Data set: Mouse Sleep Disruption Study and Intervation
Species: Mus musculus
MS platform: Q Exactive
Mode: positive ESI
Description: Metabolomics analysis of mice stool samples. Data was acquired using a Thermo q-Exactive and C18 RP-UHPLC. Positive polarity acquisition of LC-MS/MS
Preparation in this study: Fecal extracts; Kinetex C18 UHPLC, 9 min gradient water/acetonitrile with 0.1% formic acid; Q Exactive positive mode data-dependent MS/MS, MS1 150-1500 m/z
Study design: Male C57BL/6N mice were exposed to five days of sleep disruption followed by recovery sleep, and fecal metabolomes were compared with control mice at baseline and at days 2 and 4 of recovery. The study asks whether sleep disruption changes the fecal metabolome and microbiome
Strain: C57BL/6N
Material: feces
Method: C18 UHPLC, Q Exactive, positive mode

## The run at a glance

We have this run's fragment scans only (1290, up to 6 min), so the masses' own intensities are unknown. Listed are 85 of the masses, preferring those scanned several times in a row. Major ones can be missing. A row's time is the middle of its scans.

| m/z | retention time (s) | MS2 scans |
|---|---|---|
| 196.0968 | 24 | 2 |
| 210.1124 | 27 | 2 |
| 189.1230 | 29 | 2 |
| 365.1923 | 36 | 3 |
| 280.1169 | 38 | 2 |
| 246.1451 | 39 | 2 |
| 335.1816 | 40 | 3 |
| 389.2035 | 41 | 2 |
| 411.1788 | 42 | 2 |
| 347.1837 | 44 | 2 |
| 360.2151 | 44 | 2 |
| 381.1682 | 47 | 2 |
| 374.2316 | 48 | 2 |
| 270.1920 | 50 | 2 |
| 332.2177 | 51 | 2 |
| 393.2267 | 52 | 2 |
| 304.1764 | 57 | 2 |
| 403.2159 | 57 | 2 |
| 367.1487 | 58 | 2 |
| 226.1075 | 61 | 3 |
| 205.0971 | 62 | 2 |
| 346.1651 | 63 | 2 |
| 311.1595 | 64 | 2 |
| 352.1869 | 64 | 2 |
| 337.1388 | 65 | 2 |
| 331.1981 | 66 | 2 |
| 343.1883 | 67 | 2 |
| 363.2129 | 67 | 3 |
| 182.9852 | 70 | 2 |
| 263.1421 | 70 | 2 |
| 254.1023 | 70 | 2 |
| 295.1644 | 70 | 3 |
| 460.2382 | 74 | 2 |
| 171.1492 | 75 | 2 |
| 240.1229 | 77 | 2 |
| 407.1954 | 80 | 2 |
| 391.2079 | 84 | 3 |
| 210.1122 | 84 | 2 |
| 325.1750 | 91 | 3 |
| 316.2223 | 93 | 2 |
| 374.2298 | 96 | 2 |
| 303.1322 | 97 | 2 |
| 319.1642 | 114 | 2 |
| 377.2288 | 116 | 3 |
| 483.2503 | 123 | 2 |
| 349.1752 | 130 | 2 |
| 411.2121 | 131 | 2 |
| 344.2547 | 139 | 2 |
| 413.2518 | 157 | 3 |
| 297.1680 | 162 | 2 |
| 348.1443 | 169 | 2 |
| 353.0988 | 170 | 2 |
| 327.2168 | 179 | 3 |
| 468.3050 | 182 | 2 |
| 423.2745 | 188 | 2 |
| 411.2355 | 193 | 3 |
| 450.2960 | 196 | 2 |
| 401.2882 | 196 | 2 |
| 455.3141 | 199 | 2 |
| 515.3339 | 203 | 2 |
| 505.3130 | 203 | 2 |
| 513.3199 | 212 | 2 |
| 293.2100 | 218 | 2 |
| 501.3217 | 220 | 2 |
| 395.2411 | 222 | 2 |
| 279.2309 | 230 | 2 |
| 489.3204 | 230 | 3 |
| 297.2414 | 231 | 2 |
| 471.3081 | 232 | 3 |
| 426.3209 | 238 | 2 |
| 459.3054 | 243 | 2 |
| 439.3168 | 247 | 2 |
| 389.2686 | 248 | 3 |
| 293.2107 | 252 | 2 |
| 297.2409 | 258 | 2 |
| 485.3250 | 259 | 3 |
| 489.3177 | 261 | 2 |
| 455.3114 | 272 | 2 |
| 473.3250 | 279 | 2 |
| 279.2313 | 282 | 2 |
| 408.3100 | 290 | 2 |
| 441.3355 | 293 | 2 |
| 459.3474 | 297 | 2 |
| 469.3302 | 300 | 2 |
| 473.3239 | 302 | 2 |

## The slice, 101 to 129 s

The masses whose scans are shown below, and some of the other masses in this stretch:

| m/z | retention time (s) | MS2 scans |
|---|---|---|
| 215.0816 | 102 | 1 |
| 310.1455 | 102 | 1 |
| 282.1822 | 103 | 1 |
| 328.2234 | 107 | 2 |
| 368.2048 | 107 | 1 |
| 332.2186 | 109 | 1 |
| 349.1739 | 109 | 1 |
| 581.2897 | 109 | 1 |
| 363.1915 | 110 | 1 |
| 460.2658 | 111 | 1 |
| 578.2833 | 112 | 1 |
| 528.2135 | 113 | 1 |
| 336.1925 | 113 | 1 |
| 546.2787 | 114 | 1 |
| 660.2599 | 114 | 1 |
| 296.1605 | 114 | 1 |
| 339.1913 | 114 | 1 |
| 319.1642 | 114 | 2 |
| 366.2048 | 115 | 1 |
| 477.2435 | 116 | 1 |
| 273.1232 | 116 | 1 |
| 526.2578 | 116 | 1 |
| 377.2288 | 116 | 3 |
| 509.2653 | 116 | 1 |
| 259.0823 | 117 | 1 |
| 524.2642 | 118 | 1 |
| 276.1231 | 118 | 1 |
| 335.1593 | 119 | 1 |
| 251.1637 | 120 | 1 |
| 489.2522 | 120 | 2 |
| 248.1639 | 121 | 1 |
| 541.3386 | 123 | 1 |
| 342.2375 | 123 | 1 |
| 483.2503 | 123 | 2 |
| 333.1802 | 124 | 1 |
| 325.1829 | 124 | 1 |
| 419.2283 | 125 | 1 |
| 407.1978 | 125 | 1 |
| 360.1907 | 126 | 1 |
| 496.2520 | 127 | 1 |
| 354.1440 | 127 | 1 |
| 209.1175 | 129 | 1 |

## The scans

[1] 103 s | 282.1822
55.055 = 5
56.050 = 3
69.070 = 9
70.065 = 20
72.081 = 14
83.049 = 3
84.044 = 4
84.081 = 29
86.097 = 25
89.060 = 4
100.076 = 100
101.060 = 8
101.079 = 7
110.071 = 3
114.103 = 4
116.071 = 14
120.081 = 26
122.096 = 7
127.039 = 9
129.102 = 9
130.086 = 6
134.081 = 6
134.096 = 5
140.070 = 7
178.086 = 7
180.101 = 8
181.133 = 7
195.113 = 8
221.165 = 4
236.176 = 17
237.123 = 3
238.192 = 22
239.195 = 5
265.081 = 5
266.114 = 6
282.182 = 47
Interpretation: C14H24N3O3+; most likely C14H23N3O3 as [M+H]+. No structure assigned.
Assigned peaks: 55.055 = C4H7+ | 69.070 = C5H9+ | 70.065 = C4H8N+ | 72.081 = C4H10N+ | 84.044 = C4H6NO+ (C10H18N2O2 lost) | 84.081 = C5H10N+ (C9H14N2O3 lost) | 86.097 = C5H12N+ (C9H12N2O3 lost) | 100.076 = C5H10NO+ (C9H14N2O2 lost) | 101.060 = C5H9O2+ (C9H15N3O lost) | 116.071 = C5H10NO2+ (C9H14N2O lost) | 122.096 = C8H12N+ (C6H12N2O3 lost) | 127.039 = C6H7O3+ (C8H17N3 lost) | 130.086 = C6H12NO2+ (C8H12N2O lost) | 134.081 = C5H12NO3+ (C9H12N2 lost) | 134.096 = C9H12N+ (C5H12N2O3 lost) | 140.070 = C7H10NO2+ (C7H14N2O lost) | 178.086 = C10H12NO2+ (C4H12N2O lost) | 180.101 = C10H14NO2+ (C4H10N2O lost) | 181.133 = C10H17N2O+ (C4H7NO2 lost) | 195.113 = C10H15N2O2+ (C4H9NO lost) | 221.165 = C13H21N2O+ (CH3NO2 lost) | 236.176 = C13H22N3O+ (CH2O2 lost) | 238.192 = C13H24N3O+ (CO2 lost) | 282.182 = precursor
Ranked candidates for C14H23N3O3 [M+H]+: 0.13 His-C8:0, CCCCCCCC(=O)NC(Cc1ncc[nH]1)C(=O)O | 0.87 not listed

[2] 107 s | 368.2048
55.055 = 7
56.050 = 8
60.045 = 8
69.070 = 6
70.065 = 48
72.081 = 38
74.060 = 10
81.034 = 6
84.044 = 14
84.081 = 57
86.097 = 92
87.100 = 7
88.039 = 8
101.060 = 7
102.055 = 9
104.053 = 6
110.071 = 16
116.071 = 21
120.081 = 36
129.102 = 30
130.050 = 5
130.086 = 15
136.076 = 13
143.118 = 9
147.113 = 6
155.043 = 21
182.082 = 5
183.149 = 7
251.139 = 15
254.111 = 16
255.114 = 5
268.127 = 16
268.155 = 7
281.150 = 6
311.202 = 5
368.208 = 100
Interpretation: By mass alone: 130.050 C5H8NO3+, 116.071 C5H10NO2+, 102.055 C4H8NO2+, 88.039 C3H6NO2+, 86.097 C5H12N+, 84.081 C5H10N+, 84.044 C4H6NO+, 74.060 C3H8NO+, 72.081 C4H10N+, 70.065 C4H8N+, 69.070 C5H9+, 60.045 C2H6NO+, 56.050 C3H6N+, 55.055 C4H7+. Formula: undetermined. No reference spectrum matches.

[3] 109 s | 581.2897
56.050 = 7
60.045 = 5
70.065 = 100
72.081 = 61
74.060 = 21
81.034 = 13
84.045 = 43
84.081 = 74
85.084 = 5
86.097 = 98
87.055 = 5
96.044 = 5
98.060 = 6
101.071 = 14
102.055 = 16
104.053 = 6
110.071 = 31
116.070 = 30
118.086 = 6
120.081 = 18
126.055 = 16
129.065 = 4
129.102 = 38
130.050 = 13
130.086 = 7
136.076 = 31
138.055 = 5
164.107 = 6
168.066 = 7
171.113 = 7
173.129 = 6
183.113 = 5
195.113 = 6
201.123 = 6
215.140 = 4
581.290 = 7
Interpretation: By mass alone: 130.050 C5H8NO3+, 118.086 C5H12NO2+, 116.070 C5H10NO2+, 102.055 C4H8NO2+, 101.071 C4H9N2O+, 87.055 C3H7N2O+, 86.097 C5H12N+, 84.081 C5H10N+, 84.045 C4H6NO+, 74.060 C3H8NO+, 72.081 C4H10N+, 70.065 C4H8N+, 60.045 C2H6NO+, 56.050 C3H6N+. Formula: undetermined. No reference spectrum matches.

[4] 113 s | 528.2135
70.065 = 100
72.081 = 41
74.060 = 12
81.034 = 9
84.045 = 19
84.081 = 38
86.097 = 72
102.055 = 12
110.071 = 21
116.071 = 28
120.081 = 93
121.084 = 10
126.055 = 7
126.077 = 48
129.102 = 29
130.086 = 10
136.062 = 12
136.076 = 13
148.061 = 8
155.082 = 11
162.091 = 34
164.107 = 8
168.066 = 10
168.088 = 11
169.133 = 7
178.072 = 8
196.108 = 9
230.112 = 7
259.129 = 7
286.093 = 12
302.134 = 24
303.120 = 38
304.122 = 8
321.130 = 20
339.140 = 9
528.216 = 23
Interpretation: By mass alone: 116.071 C5H10NO2+, 102.055 C4H8NO2+, 86.097 C5H12N+, 84.081 C5H10N+, 84.045 C4H6NO+, 74.060 C3H8NO+, 72.081 C4H10N+, 70.065 C4H8N+. Formula: undetermined. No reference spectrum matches.

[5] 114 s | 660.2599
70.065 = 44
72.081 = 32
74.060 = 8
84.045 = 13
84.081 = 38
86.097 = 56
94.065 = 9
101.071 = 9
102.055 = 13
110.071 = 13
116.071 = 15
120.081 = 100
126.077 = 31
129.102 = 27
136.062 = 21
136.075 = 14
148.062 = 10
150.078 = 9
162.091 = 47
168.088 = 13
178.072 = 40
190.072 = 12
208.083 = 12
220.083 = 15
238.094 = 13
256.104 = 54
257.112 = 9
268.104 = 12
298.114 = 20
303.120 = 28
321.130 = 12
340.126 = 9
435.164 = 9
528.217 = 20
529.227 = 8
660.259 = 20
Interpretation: Precursor loses C5H8O4 to 528.217. By mass alone: 116.071 C5H10NO2+, 102.055 C4H8NO2+, 101.071 C4H9N2O+, 94.065 C6H8N+, 86.097 C5H12N+, 84.081 C5H10N+, 84.045 C4H6NO+, 74.060 C3H8NO+, 72.081 C4H10N+, 70.065 C4H8N+. Formula: undetermined. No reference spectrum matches.

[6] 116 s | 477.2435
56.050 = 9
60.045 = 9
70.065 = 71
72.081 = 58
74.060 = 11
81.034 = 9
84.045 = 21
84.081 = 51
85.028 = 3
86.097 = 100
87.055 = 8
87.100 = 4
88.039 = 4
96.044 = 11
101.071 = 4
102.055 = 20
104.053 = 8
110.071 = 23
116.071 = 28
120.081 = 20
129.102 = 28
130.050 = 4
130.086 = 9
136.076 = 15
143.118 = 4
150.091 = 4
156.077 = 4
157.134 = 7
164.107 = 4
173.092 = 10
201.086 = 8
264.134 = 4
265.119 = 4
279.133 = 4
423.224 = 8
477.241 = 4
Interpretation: By mass alone: 116.071 C5H10NO2+, 102.055 C4H8NO2+, 87.055 C3H7N2O+, 86.097 C5H12N+, 84.081 C5H10N+, 84.045 C4H6NO+, 74.060 C3H8NO+, 72.081 C4H10N+, 70.065 C4H8N+, 60.045 C2H6NO+, 56.050 C3H6N+. Ranked ion formulas (unconfirmed): C21H37N2O10+, score 0.17. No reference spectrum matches.

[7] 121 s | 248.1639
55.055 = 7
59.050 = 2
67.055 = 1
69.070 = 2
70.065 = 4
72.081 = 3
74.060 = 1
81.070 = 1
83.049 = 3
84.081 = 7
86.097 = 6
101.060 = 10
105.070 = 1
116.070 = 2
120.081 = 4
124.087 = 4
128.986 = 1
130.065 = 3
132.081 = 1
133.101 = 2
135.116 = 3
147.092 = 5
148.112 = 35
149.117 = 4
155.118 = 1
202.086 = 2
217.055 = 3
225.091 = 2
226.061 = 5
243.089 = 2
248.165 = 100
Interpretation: Composition C15H22NO2+; not identified further. This scan alone may not settle the call.
Assigned peaks: 55.055 = C4H7+ (C11H15NO2 lost) | 59.050 = C3H7O+ (C12H15NO lost) | 69.070 = C5H9+ (C10H13NO2 lost) | 70.065 = C4H8N+ (C11H14O2 lost) | 72.081 = C4H10N+ (C11H12O2 lost) | 83.049 = C5H7O+ (C10H15NO lost) | 84.081 = C5H10N+ (C10H12O2 lost) | 86.097 = C5H12N+ (C10H10O2 lost) | 101.060 = C5H9O2+ (C10H13N lost) | 116.070 = C5H10NO2+ (C10H12 lost) | 130.065 = C9H8N+ (C6H14O2 lost) | 133.101 = C10H13+ (C5H9NO2 lost) | 135.116 = C10H15+ (C5H7NO2 lost) | 148.112 = C10H14N+ (C5H8O2 lost) | 248.165 = precursor

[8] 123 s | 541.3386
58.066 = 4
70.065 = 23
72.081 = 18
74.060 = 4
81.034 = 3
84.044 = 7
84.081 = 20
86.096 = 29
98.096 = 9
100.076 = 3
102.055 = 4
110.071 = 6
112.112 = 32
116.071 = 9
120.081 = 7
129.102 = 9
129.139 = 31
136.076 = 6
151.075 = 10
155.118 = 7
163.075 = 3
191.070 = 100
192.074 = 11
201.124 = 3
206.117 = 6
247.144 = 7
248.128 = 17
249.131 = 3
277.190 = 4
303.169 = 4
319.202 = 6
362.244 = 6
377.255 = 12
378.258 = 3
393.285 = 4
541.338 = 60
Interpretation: C30H45N4O5+; most likely C30H44N4O5 as [M+H]+. No structure assigned.
Assigned peaks: 70.065 = C4H8N+ | 72.081 = C4H10N+ | 84.044 = C4H6NO+ | 84.081 = C5H10N+ | 86.096 = C5H12N+ | 98.096 = C6H12N+ | 102.055 = C4H8NO2+ | 110.071 = C5H8N3+ | 112.112 = C7H14N+ | 116.071 = C5H10NO2+ | 129.139 = C7H17N2+ | 136.076 = C8H10NO+ | 151.075 = C9H11O2+ | 155.118 = C8H15N2O+ | 191.070 = C11H11O3+ | 206.117 = C12H16NO2+ | 247.144 = C14H19N2O2+ | 248.128 = C14H18NO3+ | 303.169 = C17H23N2O3+ | 319.202 = C18H27N2O3+ | 362.244 = C20H32N3O3+ (C10H13NO2 lost) | 377.255 = C20H33N4O3+ (C10H12O2 lost) | 541.338 = precursor

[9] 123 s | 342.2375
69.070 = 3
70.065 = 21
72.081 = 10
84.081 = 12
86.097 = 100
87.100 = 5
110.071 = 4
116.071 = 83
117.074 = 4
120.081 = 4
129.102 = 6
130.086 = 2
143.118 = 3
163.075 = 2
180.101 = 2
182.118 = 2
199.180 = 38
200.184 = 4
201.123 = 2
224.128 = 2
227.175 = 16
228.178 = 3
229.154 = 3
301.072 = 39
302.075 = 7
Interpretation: [M+H]+ of C17H31N3O4; a weak lead is Ile-Ile-Pro, CCC(C)C(N)C(=O)NC(C(=O)N1CCCC1C(=O)O)C(C)CC or something close to it. Likely class: Carboxylic acids and derivatives.
Assigned peaks: 70.065 = C4H8N+ | 72.081 = C4H10N+ | 84.081 = C5H10N+ | 86.097 = C5H12N+ | 110.071 = C5H8N3+ | 116.071 = C5H10NO2+ | 199.180 = C11H23N2O+ (C6H9NO3 lost) | 227.175 = C12H23N2O2+ (C5H9NO2 lost)
Ranked candidates for C17H31N3O4 [M+H]+: 0.25 Ile-Ile-Pro, CCC(C)C(N)C(=O)NC(C(=O)N1CCCC1C(=O)O)C(C)CC | 0.08 Ile-Leu-Pro, CCC(C)C(N)C(=O)NC(CC(C)C)C(=O)N1CCCC1C(=O)O | 0.05 Leu-Ile-Pro, CCC(C)C(NC(=O)C(N)CC(C)C)C(=O)N1CCCC1C(=O)O | 0.05 Leu-Leu-Pro, CC(C)CC(N)C(=O)NC(CC(C)C)C(=O)N1CCCC1C(=O)O | 0.57 not listed

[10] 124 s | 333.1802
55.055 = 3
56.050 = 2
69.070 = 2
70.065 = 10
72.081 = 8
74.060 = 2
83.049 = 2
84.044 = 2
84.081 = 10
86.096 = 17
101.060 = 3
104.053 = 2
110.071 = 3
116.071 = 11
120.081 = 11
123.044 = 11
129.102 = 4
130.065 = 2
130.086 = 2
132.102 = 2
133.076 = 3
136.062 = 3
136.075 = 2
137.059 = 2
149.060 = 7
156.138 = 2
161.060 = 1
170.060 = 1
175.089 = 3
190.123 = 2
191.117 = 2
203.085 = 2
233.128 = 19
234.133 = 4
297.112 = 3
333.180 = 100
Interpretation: By mass alone: 133.076 C8H9N2+, 130.065 C9H8N+, 116.071 C5H10NO2+, 86.096 C5H12N+, 84.081 C5H10N+, 84.044 C4H6NO+, 74.060 C3H8NO+, 72.081 C4H10N+, 70.065 C4H8N+, 69.070 C5H9+, 56.050 C3H6N+, 55.055 C4H7+. Ranked ion formulas (unconfirmed): C18H25N2O4+, score 0.41. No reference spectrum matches.

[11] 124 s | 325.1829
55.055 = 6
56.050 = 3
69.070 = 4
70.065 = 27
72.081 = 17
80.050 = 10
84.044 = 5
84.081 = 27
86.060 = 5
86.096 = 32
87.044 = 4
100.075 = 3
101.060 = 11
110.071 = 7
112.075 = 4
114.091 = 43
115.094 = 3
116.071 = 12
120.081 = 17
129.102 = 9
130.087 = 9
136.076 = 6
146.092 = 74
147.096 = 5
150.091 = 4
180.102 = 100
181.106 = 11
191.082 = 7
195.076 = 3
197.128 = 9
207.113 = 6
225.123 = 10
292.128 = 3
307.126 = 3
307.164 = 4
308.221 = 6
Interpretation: By mass alone: 116.071 C5H10NO2+, 86.096 C5H12N+, 84.081 C5H10N+, 80.050 C5H6N+, 72.081 C4H10N+, 70.065 C4H8N+, 55.055 C4H7+. Formula: undetermined. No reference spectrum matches.

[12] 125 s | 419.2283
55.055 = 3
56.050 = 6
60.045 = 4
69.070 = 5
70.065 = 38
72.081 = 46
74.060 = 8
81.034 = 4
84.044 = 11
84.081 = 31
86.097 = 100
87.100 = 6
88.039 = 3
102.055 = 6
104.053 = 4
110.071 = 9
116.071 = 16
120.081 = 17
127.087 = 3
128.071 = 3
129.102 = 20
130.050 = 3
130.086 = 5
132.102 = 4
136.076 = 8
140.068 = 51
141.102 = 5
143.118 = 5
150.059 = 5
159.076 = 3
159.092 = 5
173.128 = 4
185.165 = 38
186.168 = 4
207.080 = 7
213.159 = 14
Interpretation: By mass alone: 116.071 C5H10NO2+, 102.055 C4H8NO2+, 86.097 C5H12N+, 84.081 C5H10N+, 84.044 C4H6NO+, 74.060 C3H8NO+, 72.081 C4H10N+, 70.065 C4H8N+, 69.070 C5H9+, 56.050 C3H6N+. Formula: undetermined. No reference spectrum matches.

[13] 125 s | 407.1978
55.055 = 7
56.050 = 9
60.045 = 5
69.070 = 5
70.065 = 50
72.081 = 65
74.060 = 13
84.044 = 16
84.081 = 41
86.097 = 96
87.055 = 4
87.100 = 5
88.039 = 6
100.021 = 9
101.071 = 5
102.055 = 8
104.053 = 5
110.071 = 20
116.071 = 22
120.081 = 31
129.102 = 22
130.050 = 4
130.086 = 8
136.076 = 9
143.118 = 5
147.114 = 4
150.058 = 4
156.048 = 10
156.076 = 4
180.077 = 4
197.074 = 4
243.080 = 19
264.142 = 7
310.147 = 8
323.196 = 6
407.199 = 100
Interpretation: By mass alone: 116.071 C5H10NO2+, 102.055 C4H8NO2+, 101.071 C4H9N2O+, 88.039 C3H6NO2+, 86.097 C5H12N+, 84.081 C5H10N+, 84.044 C4H6NO+, 74.060 C3H8NO+, 72.081 C4H10N+, 70.065 C4H8N+, 69.070 C5H9+, 60.045 C2H6NO+, 56.050 C3H6N+, 55.055 C4H7+. Formula: undetermined. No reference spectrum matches.

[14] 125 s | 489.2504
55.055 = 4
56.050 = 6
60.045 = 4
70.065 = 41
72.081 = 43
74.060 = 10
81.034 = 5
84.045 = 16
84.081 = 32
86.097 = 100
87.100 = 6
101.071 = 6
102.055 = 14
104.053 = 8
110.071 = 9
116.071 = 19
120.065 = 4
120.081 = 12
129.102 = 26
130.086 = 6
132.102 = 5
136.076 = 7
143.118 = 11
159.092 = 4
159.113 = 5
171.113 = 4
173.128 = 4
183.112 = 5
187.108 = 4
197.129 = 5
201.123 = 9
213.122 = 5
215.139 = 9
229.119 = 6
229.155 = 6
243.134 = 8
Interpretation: Ion formula probably C21H37N4O9+. This scan alone may not settle the call.
Assigned peaks: 55.055 = C4H7+ | 56.050 = C3H6N+ | 70.065 = C4H8N+ | 72.081 = C4H10N+ | 74.060 = C3H8NO+ | 81.034 = C5H5O+ | 84.045 = C4H6NO+ | 84.081 = C5H10N+ | 86.097 = C5H12N+ | 101.071 = C4H9N2O+ | 102.055 = C4H8NO2+ | 110.071 = C5H8N3+ | 116.071 = C5H10NO2+ | 130.086 = C6H12NO2+ | 132.102 = C6H14NO2+ | 136.076 = C8H10NO+ | 143.118 = C7H15N2O+ | 159.092 = C10H11N2+ | 159.113 = C7H15N2O2+ | 173.128 = C8H17N2O2+ | 183.112 = C9H15N2O2+ | 187.108 = C8H15N2O3+ | 197.129 = C10H17N2O2+ | 201.123 = C9H17N2O3+ | 213.122 = C10H17N2O3+ | 215.139 = C10H19N2O3+ | 229.119 = C10H17N2O4+ | 229.155 = C11H21N2O3+ | 243.134 = C11H19N2O4+

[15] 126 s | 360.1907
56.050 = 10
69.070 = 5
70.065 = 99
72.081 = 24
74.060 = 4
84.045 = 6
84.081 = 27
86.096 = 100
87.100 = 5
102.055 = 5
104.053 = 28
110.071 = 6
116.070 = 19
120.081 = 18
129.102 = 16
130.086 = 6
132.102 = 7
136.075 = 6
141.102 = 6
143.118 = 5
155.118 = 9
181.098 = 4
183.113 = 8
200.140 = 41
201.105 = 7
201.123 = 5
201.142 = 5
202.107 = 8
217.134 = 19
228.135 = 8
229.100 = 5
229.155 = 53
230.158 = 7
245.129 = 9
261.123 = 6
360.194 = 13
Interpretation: [M+H]+ of C19H25N3O4; a weak lead is Phe-Pro-Pro, NC(Cc1ccccc1)C(=O)N1CCCC1C(=O)N1CCCC1C(=O)O or something close to it. This scan alone may not settle the call.
Assigned peaks: 56.050 = C3H6N+ | 69.070 = C5H9+ | 70.065 = C4H8N+ | 72.081 = C4H10N+ | 74.060 = C3H8NO+ | 84.045 = C4H6NO+ | 84.081 = C5H10N+ | 86.096 = C5H12N+ | 102.055 = C4H8NO2+ | 110.071 = C5H8N3+ | 116.070 = C5H10NO2+ | 130.086 = C6H12NO2+ | 132.102 = C6H14NO2+ | 136.075 = C8H10NO+ | 141.102 = C7H13N2O+ | 143.118 = C7H15N2O+ | 155.118 = C8H15N2O+ | 181.098 = C9H13N2O2+ (C10H13NO2 lost) | 183.113 = C9H15N2O2+ (C10H11NO2 lost) | 200.140 = C9H18N3O2+ (C10H8O2 lost) | 201.123 = C9H17N2O3+ (C10H9NO lost) | 202.107 = C9H16NO4+ (C10H10N2 lost) | 217.134 = C13H17N2O+ (C6H9NO3 lost) | 228.135 = C10H18N3O3+ (C9H8O lost) | 229.100 = C18H13+ | 229.155 = C11H21N2O3+ (C8H5NO lost) | 245.129 = C14H17N2O2+ (C5H9NO2 lost) | 261.123 = C14H17N2O3+ (C5H9NO lost) | 360.194 = precursor

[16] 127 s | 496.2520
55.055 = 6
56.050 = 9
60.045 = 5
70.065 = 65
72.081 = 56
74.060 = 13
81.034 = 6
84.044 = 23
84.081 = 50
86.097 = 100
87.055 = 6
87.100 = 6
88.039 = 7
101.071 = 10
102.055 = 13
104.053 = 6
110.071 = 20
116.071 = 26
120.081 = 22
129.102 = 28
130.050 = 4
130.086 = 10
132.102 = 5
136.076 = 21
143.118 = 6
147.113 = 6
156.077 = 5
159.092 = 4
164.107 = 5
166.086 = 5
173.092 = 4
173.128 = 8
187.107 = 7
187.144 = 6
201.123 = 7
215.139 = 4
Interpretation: By mass alone: 116.071 C5H10NO2+, 102.055 C4H8NO2+, 101.071 C4H9N2O+, 88.039 C3H6NO2+, 87.055 C3H7N2O+, 86.097 C5H12N+, 84.081 C5H10N+, 84.044 C4H6NO+, 74.060 C3H8NO+, 72.081 C4H10N+, 70.065 C4H8N+, 56.050 C3H6N+, 55.055 C4H7+. Formula: undetermined. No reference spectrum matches.

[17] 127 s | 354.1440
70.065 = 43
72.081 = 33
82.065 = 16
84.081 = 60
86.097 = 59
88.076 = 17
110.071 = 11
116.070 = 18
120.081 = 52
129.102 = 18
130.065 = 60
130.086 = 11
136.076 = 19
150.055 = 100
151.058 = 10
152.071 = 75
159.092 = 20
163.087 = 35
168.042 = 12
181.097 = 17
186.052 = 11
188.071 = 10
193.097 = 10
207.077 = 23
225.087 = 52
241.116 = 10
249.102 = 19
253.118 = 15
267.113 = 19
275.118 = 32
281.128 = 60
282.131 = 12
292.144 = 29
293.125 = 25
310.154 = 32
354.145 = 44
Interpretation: Tentatively Cc1ncc(CO)c(C2NC(C(=O)O)Cc3c2[nH]c2ccccc32)c1O (C19H19N3O4, [M+H]+).
Assigned peaks: 70.065 = C4H8N+ | 72.081 = C4H10N+ | 82.065 = C5H8N+ | 84.081 = C5H10N+ | 86.097 = C5H12N+ | 88.076 = C4H10NO+ | 110.071 = C5H8N3+ | 116.070 = C5H10NO2+ | 130.065 = C9H8N+ | 130.086 = C6H12NO2+ | 136.076 = C8H10NO+ | 150.055 = C8H8NO2+ | 152.071 = C8H10NO2+ | 159.092 = C10H11N2+ (C9H9NO4 lost) | 163.087 = C9H11N2O+ (C10H9NO3 lost) | 168.042 = C8H8O4+• | 181.097 = C9H13N2O2+ (C10H7NO2 lost) | 186.052 = C6H8N3O4+ (C13H12 lost) | 188.071 = C11H10NO2+ (C8H10N2O2 lost) | 193.097 = C10H13N2O2+ (C9H7NO2 lost) | 207.077 = C10H11N2O3+ (C9H9NO lost) | 225.087 = C10H13N2O4+ (C9H7N lost) | 249.102 = C16H13N2O+ (C3H7NO3 lost) | 267.113 = C16H15N2O2+ (C3H5NO2 lost) | 275.118 = C18H15N2O+ (CH5NO3 lost) | 281.128 = C17H17N2O2+ (C2H3NO2 lost) | 292.144 = C18H18N3O+ (CH2O3 lost) | 310.154 = C18H20N3O2+ (CO2 lost) | 354.145 = precursor
Ranked candidates for C19H19N3O4 [M+H]+: 0.52 Cc1ncc(CO)c(C2NC(C(=O)O)Cc3c2[nH]c2ccccc32)c1O | 0.48 not listed

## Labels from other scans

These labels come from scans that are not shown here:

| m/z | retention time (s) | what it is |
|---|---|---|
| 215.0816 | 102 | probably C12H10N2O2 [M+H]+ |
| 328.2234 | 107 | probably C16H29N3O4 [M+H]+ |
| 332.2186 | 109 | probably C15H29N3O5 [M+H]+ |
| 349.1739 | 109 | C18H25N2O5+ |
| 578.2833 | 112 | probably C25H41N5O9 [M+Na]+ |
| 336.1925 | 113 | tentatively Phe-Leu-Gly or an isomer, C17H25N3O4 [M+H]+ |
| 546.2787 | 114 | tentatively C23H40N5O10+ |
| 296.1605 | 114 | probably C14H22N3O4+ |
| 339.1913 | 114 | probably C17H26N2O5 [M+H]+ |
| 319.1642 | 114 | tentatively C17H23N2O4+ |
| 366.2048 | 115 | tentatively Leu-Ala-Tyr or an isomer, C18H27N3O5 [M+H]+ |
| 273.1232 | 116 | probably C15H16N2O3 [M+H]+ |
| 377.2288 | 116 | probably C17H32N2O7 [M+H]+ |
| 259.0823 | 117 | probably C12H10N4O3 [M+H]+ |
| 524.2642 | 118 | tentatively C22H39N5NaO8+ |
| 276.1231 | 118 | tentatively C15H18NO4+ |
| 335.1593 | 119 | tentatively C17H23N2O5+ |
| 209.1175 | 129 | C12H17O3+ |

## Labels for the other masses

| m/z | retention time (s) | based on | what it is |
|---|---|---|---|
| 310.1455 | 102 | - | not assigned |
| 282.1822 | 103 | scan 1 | probably C14H23N3O3 [M+H]+ |
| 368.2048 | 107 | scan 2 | not assigned |
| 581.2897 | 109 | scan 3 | not assigned |
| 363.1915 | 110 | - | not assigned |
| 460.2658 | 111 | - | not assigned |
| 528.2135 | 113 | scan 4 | not assigned |
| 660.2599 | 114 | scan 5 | not assigned |
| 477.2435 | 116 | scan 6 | not assigned |
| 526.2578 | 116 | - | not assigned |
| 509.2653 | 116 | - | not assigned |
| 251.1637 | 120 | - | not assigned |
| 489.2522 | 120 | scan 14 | tentatively C21H37N4O9+ |
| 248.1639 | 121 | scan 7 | probably C15H22NO2+ |
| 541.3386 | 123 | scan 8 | probably C30H44N4O5 [M+H]+ |
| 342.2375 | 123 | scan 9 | tentatively Ile-Ile-Pro or an isomer, C17H31N3O4 [M+H]+ |
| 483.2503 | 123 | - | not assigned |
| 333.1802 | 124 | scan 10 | not assigned |
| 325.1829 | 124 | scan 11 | not assigned |
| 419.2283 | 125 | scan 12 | not assigned |
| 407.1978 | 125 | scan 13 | not assigned |
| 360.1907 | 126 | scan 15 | tentatively Phe-Pro-Pro or an isomer, C19H25N3O4 [M+H]+ |
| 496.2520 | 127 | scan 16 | not assigned |
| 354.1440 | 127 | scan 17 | tentatively Cc1ncc(CO)c(C2NC(C(=O)O)Cc3c2[nH]c2ccccc32)c1O, C19H19N3O4 [M+H]+ |